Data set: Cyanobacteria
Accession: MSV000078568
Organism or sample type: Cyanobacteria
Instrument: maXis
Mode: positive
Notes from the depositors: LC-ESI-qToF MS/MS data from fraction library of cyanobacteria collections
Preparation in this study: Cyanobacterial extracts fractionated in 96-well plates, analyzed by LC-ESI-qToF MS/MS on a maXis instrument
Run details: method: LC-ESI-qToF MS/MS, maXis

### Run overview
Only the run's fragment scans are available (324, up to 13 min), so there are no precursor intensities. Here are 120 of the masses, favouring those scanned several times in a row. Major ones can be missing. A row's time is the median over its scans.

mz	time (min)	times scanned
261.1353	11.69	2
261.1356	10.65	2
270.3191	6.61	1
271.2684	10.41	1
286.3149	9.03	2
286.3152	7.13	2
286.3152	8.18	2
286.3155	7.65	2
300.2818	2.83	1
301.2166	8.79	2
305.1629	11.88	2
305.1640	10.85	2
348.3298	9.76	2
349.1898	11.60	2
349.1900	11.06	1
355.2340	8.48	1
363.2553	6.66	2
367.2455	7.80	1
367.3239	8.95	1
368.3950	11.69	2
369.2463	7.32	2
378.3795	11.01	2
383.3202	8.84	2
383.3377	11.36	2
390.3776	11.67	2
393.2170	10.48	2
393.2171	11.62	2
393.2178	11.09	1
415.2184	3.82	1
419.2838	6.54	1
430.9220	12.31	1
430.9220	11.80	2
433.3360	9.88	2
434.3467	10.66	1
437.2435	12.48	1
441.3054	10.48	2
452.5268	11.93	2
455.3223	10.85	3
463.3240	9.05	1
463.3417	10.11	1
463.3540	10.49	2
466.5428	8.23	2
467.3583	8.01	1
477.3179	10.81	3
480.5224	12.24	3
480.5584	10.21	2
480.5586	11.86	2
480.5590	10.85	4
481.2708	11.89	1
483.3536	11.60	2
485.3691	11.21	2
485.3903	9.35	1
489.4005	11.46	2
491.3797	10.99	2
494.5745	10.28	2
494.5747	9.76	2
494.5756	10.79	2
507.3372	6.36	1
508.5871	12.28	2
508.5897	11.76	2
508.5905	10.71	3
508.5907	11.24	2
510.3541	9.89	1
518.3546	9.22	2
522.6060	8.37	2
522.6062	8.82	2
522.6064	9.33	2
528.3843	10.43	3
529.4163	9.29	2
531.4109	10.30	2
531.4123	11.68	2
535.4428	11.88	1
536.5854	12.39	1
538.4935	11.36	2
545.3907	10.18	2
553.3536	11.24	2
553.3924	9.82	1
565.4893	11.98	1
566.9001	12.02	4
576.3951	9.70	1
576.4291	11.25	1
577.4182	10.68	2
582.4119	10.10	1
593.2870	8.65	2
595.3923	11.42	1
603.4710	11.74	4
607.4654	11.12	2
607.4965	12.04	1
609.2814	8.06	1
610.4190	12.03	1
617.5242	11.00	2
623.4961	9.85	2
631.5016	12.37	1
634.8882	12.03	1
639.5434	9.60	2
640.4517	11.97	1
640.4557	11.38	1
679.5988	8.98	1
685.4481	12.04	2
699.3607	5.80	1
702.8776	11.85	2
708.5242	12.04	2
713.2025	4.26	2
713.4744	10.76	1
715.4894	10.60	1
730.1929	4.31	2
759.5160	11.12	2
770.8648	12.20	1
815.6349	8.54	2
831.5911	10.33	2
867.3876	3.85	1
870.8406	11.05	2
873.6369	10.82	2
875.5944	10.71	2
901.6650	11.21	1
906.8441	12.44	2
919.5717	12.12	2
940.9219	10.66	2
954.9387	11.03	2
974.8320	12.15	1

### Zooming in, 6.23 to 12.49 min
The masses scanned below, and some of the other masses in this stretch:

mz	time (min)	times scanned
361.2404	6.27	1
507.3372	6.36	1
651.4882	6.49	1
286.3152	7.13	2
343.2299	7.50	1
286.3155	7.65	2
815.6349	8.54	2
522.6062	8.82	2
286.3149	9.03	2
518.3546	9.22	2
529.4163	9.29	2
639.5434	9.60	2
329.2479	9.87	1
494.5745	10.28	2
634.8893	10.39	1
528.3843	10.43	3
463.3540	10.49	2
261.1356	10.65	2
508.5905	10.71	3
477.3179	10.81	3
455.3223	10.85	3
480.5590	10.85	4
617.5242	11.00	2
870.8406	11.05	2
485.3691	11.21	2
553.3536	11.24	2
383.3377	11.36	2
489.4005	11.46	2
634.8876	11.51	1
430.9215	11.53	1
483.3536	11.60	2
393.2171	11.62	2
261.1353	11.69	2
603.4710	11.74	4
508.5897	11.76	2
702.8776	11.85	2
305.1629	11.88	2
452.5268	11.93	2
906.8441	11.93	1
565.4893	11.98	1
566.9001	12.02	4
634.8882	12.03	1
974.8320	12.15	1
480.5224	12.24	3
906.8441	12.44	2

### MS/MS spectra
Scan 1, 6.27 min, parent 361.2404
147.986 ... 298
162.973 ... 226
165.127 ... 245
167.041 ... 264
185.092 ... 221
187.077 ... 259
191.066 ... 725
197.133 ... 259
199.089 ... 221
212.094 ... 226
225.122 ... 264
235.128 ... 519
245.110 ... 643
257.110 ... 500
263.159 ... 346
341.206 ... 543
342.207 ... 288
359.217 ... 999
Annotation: Ion formula probably C22H33O4+. This scan alone may not settle the call.

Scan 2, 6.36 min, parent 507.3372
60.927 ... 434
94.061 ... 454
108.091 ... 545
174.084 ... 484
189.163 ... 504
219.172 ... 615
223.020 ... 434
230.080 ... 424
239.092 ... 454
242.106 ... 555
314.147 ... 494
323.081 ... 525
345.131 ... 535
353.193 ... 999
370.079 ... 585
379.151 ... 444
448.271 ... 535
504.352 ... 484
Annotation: Ion formula probably C29H47O7+. This scan alone may not settle the call.

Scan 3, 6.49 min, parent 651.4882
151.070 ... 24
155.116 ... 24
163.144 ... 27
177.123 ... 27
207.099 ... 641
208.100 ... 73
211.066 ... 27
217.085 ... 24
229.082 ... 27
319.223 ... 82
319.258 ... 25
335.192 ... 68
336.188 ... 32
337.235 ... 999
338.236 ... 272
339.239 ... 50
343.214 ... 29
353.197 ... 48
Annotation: Ion formula probably C36H68NaO8+. Another ion of the same compound would help confirm this. Estimated probability 0.51.
Fragment ions: 207.099: C10H16NaO3+

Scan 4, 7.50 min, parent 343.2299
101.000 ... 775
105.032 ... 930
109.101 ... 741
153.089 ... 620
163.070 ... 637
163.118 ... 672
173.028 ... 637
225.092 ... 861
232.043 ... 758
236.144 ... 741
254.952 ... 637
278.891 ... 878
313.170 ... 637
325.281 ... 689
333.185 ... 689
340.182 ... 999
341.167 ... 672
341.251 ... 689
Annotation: Ion formula probably C22H31O3+. This scan alone may not settle the call.

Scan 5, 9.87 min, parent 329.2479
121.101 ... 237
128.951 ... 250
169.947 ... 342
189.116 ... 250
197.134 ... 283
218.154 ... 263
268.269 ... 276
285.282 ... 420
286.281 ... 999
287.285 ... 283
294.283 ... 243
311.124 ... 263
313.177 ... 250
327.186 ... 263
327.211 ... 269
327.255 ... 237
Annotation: Ion formula probably C20H34NaO2+. Another ion of the same compound would help confirm this.

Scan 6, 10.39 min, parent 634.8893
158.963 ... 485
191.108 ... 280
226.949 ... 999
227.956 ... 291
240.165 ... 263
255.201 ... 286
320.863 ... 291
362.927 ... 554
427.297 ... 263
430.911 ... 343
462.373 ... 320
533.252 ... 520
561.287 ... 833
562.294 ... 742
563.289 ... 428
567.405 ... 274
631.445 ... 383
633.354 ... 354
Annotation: Reads as inorganic or metal-containing ion. This scan alone may not settle the call. Estimated probability 0.58.

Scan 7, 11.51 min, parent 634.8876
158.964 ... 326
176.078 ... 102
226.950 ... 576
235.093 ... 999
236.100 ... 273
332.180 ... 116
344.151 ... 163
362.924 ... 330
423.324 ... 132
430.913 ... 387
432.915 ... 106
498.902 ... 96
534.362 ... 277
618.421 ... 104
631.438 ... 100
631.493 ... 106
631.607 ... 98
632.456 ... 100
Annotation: Reads as inorganic or metal-containing ion. This scan alone may not settle the call. Estimated probability 0.70.

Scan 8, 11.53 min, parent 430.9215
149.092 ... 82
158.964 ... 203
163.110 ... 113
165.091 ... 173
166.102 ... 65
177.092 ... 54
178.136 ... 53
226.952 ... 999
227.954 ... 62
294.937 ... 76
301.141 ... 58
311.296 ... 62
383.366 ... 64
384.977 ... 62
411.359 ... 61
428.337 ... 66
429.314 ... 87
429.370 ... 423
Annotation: Reads as inorganic or metal-containing ion. This scan alone may not settle the call. Estimated probability 0.74.

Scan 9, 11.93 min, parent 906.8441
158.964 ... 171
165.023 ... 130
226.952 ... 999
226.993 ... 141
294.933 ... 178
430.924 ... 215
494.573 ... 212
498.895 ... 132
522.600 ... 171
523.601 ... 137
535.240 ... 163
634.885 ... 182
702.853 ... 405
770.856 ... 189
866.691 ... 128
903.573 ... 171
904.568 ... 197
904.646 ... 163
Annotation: Ion formula probably C57H112NO6+. This scan alone may not settle the call. Some main peaks are unassigned, so the spectrum may be mixed.

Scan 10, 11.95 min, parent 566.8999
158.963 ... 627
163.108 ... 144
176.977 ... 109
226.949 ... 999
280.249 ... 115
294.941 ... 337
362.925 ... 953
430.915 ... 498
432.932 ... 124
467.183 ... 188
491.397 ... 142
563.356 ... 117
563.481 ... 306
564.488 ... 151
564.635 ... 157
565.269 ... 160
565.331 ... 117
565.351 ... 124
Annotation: Reads as inorganic or metal-containing ion. This scan alone may not settle the call. Estimated probability 0.58.

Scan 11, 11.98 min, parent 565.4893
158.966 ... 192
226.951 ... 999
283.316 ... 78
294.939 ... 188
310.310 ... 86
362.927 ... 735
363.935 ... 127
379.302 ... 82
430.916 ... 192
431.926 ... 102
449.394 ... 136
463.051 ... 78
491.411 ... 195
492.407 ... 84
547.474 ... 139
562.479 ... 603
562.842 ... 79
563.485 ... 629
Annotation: Ion formula probably C35H65O5+. This scan alone may not settle the call. Some main peaks are unassigned, so the spectrum may be mixed.

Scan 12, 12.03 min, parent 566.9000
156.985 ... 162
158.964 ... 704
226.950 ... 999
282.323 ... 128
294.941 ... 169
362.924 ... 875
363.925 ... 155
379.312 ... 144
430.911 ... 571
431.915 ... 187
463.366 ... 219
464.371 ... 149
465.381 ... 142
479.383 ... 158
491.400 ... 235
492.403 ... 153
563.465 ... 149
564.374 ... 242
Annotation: Reads as inorganic or metal-containing ion. This scan alone may not settle the call. Estimated probability 0.53.

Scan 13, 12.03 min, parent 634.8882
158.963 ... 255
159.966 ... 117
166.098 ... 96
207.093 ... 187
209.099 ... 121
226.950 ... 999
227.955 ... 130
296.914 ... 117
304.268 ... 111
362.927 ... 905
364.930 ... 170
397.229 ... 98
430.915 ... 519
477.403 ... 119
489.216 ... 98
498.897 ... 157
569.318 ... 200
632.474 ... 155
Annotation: Reads as inorganic or metal-containing ion. This scan alone may not settle the call. Estimated probability 0.66.

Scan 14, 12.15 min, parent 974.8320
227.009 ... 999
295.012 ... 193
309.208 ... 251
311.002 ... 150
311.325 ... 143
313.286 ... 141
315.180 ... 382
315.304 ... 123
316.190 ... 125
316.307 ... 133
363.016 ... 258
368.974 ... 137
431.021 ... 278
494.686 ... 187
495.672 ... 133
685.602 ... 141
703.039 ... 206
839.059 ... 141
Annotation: Ion formula probably C58H113NNaO8+. Another ion of the same compound would help confirm this.

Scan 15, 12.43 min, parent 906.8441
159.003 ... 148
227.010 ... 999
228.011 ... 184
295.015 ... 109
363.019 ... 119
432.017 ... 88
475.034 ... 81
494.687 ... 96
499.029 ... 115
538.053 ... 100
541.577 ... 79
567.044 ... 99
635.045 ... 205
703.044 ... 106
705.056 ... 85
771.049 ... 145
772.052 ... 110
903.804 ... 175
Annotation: Ion formula probably C57H112NO6+. This scan alone may not settle the call. Some main peaks are unassigned, so the spectrum may be mixed.

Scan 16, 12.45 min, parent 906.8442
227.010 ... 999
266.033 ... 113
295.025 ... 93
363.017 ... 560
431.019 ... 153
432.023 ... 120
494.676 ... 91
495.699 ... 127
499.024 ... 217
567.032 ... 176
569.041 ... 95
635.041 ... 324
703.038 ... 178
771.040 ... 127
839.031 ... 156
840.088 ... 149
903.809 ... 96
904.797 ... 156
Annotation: Ion formula probably C57H112NO6+. This scan alone may not settle the call. Some main peaks are unassigned, so the spectrum may be mixed.

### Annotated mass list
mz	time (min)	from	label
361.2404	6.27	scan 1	tentatively C22H33O4+
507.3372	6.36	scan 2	tentatively C29H47O7+
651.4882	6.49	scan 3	tentatively C36H68NaO8+
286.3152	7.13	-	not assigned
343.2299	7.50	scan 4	tentatively C22H31O3+
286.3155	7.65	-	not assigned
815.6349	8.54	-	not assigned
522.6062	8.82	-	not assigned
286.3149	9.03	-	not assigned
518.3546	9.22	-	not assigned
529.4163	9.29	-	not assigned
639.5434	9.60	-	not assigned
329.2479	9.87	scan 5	tentatively C20H34NaO2+
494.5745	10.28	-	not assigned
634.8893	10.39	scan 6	probably an inorganic or metal-containing ion
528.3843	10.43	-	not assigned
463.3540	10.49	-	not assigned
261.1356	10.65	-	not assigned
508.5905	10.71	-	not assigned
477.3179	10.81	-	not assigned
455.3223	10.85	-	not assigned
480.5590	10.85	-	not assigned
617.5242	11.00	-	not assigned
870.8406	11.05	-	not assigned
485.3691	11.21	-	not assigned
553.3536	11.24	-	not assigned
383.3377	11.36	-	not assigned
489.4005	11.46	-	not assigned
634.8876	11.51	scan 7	probably an inorganic or metal-containing ion
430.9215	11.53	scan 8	probably an inorganic or metal-containing ion
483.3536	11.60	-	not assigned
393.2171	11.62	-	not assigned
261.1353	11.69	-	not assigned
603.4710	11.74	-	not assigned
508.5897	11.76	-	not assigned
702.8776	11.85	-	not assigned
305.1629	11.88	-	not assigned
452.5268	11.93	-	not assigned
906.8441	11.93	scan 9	tentatively C57H112NO6+ (the spectrum may be mixed)
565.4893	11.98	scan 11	tentatively C35H65O5+ (the spectrum may be mixed)
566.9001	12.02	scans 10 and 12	probably an inorganic or metal-containing ion
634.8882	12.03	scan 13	probably an inorganic or metal-containing ion
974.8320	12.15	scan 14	tentatively C58H113NNaO8+
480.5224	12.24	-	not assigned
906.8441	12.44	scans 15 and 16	tentatively C57H112NO6+ (the spectrum may be mixed)